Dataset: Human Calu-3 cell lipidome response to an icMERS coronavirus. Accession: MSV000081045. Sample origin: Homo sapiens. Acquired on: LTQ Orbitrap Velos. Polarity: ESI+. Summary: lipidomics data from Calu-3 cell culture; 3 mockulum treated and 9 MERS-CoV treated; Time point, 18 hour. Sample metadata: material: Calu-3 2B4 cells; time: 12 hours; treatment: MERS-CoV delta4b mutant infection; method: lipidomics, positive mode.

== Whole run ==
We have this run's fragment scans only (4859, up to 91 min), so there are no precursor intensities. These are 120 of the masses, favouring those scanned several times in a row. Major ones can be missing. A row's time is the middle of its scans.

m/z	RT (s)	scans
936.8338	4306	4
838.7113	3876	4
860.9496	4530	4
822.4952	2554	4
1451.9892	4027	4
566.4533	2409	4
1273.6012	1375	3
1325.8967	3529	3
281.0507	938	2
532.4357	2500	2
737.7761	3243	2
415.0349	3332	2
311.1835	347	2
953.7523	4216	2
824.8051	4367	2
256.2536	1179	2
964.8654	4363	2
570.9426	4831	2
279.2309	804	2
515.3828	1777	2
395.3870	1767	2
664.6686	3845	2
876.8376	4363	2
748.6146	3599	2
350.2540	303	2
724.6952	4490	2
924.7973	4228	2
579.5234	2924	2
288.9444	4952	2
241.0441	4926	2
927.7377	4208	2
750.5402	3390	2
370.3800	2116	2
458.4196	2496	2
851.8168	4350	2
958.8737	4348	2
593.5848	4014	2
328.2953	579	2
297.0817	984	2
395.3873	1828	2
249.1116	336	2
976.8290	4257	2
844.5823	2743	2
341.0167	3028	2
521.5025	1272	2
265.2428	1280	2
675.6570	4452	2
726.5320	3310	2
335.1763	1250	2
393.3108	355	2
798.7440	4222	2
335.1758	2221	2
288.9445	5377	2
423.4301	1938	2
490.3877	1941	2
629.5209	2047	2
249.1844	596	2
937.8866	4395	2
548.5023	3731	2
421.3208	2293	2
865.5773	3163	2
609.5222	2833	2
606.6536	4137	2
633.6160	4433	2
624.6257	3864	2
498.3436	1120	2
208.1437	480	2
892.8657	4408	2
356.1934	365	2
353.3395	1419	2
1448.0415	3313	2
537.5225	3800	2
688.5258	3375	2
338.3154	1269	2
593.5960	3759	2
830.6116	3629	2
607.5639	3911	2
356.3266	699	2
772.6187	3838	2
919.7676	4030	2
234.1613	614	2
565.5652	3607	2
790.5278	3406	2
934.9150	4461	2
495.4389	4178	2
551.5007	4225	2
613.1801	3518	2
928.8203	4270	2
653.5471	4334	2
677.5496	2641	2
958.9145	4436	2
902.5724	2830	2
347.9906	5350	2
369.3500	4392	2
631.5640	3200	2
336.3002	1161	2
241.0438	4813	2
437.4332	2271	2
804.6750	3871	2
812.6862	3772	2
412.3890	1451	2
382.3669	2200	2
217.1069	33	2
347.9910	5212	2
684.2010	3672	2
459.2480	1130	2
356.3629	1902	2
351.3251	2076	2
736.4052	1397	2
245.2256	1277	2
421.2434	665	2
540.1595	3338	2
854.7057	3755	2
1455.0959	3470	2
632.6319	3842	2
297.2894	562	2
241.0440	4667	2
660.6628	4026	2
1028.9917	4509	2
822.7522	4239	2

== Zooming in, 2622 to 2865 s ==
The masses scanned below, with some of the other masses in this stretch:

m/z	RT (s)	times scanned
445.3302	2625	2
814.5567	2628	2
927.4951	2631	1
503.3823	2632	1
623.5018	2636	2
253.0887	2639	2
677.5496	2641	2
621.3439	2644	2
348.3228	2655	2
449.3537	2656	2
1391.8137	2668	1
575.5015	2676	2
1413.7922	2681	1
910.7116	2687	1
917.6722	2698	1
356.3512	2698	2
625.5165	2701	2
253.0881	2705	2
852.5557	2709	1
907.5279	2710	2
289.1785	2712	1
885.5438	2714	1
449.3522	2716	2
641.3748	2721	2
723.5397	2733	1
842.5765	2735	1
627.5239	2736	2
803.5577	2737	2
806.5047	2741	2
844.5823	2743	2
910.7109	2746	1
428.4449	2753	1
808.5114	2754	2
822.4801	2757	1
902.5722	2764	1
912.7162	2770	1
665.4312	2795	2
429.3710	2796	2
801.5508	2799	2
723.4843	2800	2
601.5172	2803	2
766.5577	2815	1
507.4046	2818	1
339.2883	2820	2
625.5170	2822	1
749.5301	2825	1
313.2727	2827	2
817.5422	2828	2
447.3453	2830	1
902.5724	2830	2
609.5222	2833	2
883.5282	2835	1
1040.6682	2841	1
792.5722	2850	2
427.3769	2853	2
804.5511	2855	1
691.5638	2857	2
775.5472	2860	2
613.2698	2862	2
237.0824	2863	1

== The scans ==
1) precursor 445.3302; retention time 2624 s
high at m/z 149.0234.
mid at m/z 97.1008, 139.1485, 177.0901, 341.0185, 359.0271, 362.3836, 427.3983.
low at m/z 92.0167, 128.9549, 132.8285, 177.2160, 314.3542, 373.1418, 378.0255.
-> Ion C28H45O4+, likely [M+H]+ of C28H44O4; structure open. Estimated probability 0.81.
Peaks: 149.0234: C8H5O3+ | 139.1485: C10H19+ | 97.1008: C7H13+
Ranked candidates for C28H44O4 [M+H]+: 11% CCCCCCC=CCCOC(=O)c1ccccc1C(=O)OCCCCCCCCCC (in silico) | 89% other

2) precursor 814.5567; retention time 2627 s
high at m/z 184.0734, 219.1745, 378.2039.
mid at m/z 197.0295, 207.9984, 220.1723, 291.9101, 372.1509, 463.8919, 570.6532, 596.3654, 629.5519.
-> Best ion formula, uncertain: C44H81NO10P+. This scan alone may not settle the call. Estimated probability 0.72.
Peaks: 629.5519: C41H73O4+ (loss of C3H8NO6P) | 378.2039: C17H33NO6P+ | 219.1745: C15H23O+ | 184.0734: C5H15NO4P+

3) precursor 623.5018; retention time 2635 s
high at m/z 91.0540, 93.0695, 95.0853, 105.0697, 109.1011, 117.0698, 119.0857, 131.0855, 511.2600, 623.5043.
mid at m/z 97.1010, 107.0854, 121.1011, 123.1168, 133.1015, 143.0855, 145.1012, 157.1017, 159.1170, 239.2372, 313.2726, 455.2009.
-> Ion C41H67O4+, likely [M+H-H2O]+ of C41H68O5; structure open. Estimated probability 0.95. Likely class: Glycerolipids.
Peaks: 623.5043: C41H67O4+ (precursor) | 313.2726: C19H37O3+ | 239.2372: C16H31O+ | 159.1170: C12H15+ | 157.1017: C12H13+ | 145.1012: C11H13+ | 143.0855: C11H11+ | 133.1015: C10H13+ | 131.0855: C10H11+ | 123.1168: C9H15+ | 121.1011: C9H13+ | 119.0857: C9H11+ | 117.0698: C9H9+ | 109.1011: C8H13+ | 107.0854: C8H11+ | 105.0697: C8H9+ | 97.1010: C7H13+ | 95.0853: C7H11+ | 93.0695: C7H9+ | 91.0540: C7H7+

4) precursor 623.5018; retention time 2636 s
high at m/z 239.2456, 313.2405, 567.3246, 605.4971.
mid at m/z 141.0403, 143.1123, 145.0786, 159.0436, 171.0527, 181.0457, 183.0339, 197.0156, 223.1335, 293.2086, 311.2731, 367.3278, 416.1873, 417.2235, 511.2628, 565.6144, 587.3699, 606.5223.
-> Composition C41H67O4+; not identified further. This scan alone may not settle the call. Some main peaks are unassigned, so the spectrum may be mixed.

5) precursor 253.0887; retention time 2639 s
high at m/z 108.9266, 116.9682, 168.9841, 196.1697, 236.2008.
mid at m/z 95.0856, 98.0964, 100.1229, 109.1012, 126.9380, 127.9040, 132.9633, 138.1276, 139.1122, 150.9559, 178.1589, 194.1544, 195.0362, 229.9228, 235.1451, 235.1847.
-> Low-mass fragments fit 139.1122 C9H15O+, 109.1012 C8H13+, 95.0856 C7H11+.

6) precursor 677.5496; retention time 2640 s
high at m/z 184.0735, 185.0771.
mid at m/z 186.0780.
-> Likely inorganic or metal-containing ion. This scan alone may not settle the call. Estimated probability 0.78.

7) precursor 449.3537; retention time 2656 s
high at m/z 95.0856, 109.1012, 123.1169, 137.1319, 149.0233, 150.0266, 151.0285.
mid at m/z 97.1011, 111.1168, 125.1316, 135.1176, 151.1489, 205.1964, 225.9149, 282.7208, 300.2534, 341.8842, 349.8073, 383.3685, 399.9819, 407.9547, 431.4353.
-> Low-mass fragments fit 151.1489 C11H19+, 137.1319 C10H17+, 135.1176 C10H15+, 123.1169 C9H15+, 111.1168 C8H15+, 109.1012 C8H13+, 97.1011 C7H13+, 95.0856 C7H11+.

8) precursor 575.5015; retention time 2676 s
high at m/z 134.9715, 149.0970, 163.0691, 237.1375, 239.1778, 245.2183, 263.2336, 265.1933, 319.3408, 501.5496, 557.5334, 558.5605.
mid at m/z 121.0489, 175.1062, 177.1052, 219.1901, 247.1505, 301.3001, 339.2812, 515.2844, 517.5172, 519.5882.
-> Best ion formula, uncertain: C37H67O4+. Some main peaks are unassigned, so the spectrum may be mixed.

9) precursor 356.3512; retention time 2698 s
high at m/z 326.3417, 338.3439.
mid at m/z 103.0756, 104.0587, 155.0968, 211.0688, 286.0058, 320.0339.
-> Composition C22H46NO2+; not identified further. This scan alone may not settle the call. Estimated probability 0.97.
Peaks: 326.3417: C21H44NO+ (loss of CH2O) | 103.0756: C5H11O2+

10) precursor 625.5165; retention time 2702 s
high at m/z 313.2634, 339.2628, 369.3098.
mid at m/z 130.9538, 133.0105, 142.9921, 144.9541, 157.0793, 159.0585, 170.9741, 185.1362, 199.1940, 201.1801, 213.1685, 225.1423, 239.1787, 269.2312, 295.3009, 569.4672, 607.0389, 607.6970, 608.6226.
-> Composition C41H69O4+; not identified further. This scan alone may not settle the call. Some main peaks are unassigned, so the spectrum may be mixed.

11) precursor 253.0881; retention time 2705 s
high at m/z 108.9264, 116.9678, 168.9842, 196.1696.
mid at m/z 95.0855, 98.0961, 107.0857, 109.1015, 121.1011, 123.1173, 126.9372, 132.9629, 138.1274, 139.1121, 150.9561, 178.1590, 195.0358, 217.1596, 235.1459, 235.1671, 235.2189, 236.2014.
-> Low-mass fragments fit 139.1121 C9H15O+, 123.1173 C9H15+, 121.1011 C9H13+, 109.1015 C8H13+, 107.0857 C8H11+, 95.0855 C7H11+.

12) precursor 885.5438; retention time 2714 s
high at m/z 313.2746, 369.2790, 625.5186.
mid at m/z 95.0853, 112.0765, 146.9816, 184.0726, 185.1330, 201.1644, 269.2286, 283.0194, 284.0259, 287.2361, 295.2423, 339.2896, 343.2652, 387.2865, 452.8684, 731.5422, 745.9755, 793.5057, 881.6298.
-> Ion C47H82O13P+, likely [M+H]+ of C47H81O13P; structure open. Estimated probability 0.94.
Peaks: 793.5057: C44H74O10P+ (loss of C3H8O3) | 369.2790: C25H37O2+ | 339.2896: C21H39O3+ | 313.2746: C19H37O3+ | 295.2423: C22H31+ | 287.2361: C20H31O+ | 201.1644: C15H21+ | 185.1330: C14H17+ | 95.0853: C7H11+

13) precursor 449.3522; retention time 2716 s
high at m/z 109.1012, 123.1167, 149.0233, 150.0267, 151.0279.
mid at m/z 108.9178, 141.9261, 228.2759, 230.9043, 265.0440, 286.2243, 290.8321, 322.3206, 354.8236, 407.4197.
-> Low-mass fragments fit 123.1167 C9H15+, 109.1012 C8H13+.

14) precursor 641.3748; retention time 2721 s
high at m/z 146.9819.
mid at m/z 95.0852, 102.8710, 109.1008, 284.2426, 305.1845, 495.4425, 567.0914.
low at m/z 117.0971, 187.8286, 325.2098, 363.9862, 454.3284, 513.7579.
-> Low-mass fragments fit 109.1008 C8H13+, 95.0852 C7H11+.

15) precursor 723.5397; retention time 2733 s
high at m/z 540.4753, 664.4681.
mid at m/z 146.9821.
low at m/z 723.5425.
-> Tentatively the lipid SM 34:2;O2 (C39H77N2O6P, [M+Na]+). Estimated probability 0.55.
Peaks: 723.5425: C39H77N2NaO6P+ (precursor) | 664.4681: C36H68NNaO6P+ (loss of C3H9N) | 146.9821: C2H5NaO4P+

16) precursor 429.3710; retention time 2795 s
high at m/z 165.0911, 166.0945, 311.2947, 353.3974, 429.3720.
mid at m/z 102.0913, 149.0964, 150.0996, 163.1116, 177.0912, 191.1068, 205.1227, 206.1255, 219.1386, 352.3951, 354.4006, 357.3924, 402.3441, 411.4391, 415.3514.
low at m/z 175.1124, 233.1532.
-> Composition C29H49O2+; not identified further. Estimated probability 0.92. Likely class: Prenol lipids.
Peaks: 429.3720: C29H49O2+ (precursor) | 311.2947: C20H39O2+ (loss of C9H10) | 233.1532: C15H21O2+ (loss of C14H28) | 219.1386: C14H19O2+ | 205.1227: C13H17O2+ | 191.1068: C12H15O2+ | 177.0912: C11H13O2+ | 175.1124: C12H15O+ | 165.0911: C10H13O2+ | 163.1116: C11H15O+ | 149.0964: C10H13O+

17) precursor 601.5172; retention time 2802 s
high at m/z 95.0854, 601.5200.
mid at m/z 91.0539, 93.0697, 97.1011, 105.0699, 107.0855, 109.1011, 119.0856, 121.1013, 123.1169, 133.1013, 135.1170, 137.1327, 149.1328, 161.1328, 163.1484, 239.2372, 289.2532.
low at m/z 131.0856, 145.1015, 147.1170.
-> Ion C39H69O4+, likely [M+H-H2O]+ of C39H70O5; structure open. Estimated probability 0.96.
Peaks: 601.5200: C39H69O4+ (precursor) | 289.2532: C20H33O+ | 239.2372: C16H31O+ | 163.1484: C12H19+ | 161.1328: C12H17+ | 149.1328: C11H17+ | 147.1170: C11H15+ | 145.1015: C11H13+ | 137.1327: C10H17+ | 135.1170: C10H15+ | 133.1013: C10H13+ | 131.0856: C10H11+ | 123.1169: C9H15+ | 121.1013: C9H13+ | 119.0856: C9H11+ | 109.1011: C8H13+ | 107.0855: C8H11+ | 105.0699: C8H9+ | 97.1011: C7H13+ | 95.0854: C7H11+ | 93.0697: C7H9+ | 91.0539: C7H7+

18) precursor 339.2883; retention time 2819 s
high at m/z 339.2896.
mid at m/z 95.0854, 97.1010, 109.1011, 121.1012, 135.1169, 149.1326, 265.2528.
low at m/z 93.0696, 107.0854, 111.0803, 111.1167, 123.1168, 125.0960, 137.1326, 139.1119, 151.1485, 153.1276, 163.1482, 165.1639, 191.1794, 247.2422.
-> Composition C21H39O3+; not identified further. May be an in-source fragment. Estimated probability 1.00.
Peaks: 339.2896: C21H39O3+ (precursor) | 265.2528: C18H33O+ (loss of C3H6O2) | 247.2422: C18H31+ (loss of C3H8O3) | 191.1794: C14H23+ (loss of C7H16O3) | 165.1639: C12H21+ (loss of C9H18O3) | 163.1482: C12H19+ (loss of C9H20O3) | 153.1276: C10H17O+ (loss of C11H22O2) | 151.1485: C11H19+ (loss of C10H20O3) | 149.1326: C11H17+ (loss of C10H22O3) | 139.1119: C9H15O+ | 137.1326: C10H17+ | 135.1169: C10H15+ | 125.0960: C8H13O+ | 123.1168: C9H15+ | 121.1012: C9H13+ | 111.1167: C8H15+ | 111.0803: C7H11O+ | 109.1011: C8H13+ | 107.0854: C8H11+ | 97.1010: C7H13+ | 95.0854: C7H11+ | 93.0696: C7H9+

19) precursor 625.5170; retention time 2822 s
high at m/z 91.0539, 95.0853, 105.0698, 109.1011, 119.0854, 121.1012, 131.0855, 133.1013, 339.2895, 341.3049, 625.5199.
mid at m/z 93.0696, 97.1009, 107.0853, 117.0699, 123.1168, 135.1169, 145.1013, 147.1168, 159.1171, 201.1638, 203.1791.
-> Best ion formula, uncertain: C41H69O4+. Estimated probability 0.80. Likely class: Glycerolipids.
Peaks: 625.5199: C41H69O4+ (precursor) | 341.3049: C21H41O3+ | 339.2895: C21H39O3+ | 203.1791: C15H23+ | 201.1638: C15H21+ | 159.1171: C12H15+ | 147.1168: C11H15+ | 145.1013: C11H13+ | 135.1169: C10H15+ | 133.1013: C10H13+ | 131.0855: C10H11+ | 123.1168: C9H15+ | 121.1012: C9H13+ | 119.0854: C9H11+ | 117.0699: C9H9+ | 109.1011: C8H13+ | 107.0853: C8H11+ | 105.0698: C8H9+ | 97.1009: C7H13+ | 95.0853: C7H11+ | 93.0696: C7H9+ | 91.0539: C7H7+

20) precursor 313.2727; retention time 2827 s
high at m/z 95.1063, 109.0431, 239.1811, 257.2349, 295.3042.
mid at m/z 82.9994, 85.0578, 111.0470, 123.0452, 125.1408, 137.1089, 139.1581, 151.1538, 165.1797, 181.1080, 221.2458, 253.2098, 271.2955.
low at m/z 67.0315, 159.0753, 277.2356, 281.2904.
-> Composition C19H37O3+; not identified further. This scan alone may not settle the call. Some main peaks are unassigned, so the spectrum may be mixed.

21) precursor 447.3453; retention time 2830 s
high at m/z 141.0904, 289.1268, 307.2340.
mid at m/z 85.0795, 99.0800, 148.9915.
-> Best ion formula, uncertain: C28H47O4+. This scan alone may not settle the call. Some main peaks are unassigned, so the spectrum may be mixed.

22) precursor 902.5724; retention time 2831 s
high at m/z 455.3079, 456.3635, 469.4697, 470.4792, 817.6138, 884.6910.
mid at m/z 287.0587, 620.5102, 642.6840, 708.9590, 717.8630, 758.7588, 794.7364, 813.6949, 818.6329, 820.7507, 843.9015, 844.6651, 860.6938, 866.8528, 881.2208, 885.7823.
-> Best ion formula, uncertain: C47H85NO13P+. Another ion of the same compound would help confirm this.

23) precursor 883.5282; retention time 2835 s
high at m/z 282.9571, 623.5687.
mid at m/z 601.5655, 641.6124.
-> Ion C45H81NaO13P+, likely [M+Na]+ of C45H81O13P; structure open. Estimated probability 0.88. Likely class: Glycerophospholipids. This scan alone may not settle the call.

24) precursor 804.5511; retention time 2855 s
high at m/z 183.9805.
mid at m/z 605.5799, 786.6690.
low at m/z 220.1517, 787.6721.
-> Tentatively the lipid PC 38:7 (C46H78NO8P, [M+H]+). This scan alone may not settle the call. Estimated probability 0.65.

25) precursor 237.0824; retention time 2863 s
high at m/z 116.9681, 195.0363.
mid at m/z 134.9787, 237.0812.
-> Likely inorganic or metal-containing ion. Estimated probability 0.93.

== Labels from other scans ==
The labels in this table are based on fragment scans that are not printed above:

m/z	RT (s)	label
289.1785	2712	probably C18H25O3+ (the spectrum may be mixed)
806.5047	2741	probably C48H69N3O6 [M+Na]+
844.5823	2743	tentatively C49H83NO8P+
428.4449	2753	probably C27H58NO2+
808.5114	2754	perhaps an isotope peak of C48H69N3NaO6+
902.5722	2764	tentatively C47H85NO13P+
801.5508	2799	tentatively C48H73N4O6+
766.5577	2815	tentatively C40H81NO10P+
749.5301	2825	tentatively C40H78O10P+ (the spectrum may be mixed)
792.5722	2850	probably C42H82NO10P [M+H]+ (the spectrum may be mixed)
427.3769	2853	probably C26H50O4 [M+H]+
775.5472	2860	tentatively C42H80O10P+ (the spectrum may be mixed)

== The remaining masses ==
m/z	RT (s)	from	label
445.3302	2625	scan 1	probably C28H44O4 [M+H]+
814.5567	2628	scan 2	tentatively C44H81NO10P+
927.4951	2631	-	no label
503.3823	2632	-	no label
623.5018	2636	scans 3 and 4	probably C41H68O5 [M+H-H2O]+
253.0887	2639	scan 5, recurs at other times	no label (perhaps background, or a peak's tail)
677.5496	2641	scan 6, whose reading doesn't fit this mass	no label
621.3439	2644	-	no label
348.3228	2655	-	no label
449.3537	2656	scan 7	no label
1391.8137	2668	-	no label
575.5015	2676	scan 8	tentatively C37H67O4+ (the spectrum may be mixed)
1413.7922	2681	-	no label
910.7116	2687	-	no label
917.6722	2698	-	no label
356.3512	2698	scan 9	probably C22H46NO2+
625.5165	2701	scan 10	probably C41H69O4+ (the spectrum may be mixed)
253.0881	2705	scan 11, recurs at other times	no label (perhaps background, or a peak's tail)
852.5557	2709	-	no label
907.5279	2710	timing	probably [M+Na]+ of the molecule that gives 885.5438 (C47H81O13P)
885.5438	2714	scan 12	probably C47H81O13P [M+H]+
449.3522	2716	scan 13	no label
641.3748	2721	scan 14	no label
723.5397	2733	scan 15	tentatively SM 34:2;O2, C39H77N2O6P [M+Na]+
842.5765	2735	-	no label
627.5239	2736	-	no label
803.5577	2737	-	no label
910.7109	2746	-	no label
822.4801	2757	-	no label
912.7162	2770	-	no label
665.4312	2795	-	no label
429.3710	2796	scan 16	C29H49O2+
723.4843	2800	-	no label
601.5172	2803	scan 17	probably C39H70O5 [M+H-H2O]+
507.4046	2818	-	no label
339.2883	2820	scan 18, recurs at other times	C21H39O3+ (perhaps background, or a peak's tail)
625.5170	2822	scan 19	tentatively C41H69O4+
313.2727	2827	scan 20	probably C19H37O3+ (the spectrum may be mixed)
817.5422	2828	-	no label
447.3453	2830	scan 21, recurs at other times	tentatively C28H47O4+ (the spectrum may be mixed) (perhaps background, or a peak's tail)
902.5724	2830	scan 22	tentatively C47H85NO13P+
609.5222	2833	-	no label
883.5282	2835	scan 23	probably C45H81O13P [M+Na]+
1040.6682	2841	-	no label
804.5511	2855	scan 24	tentatively PC 38:7, C46H78NO8P [M+H]+
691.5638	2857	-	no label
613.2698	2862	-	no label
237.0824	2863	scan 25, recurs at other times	probably an inorganic or metal-containing ion (perhaps background, or a peak's tail)

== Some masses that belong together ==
- At 2714 s, 2 masses probably come from one molecule, C47H81O13P: 885.5438 [M+H]+ and 907.5279 [M+Na]+.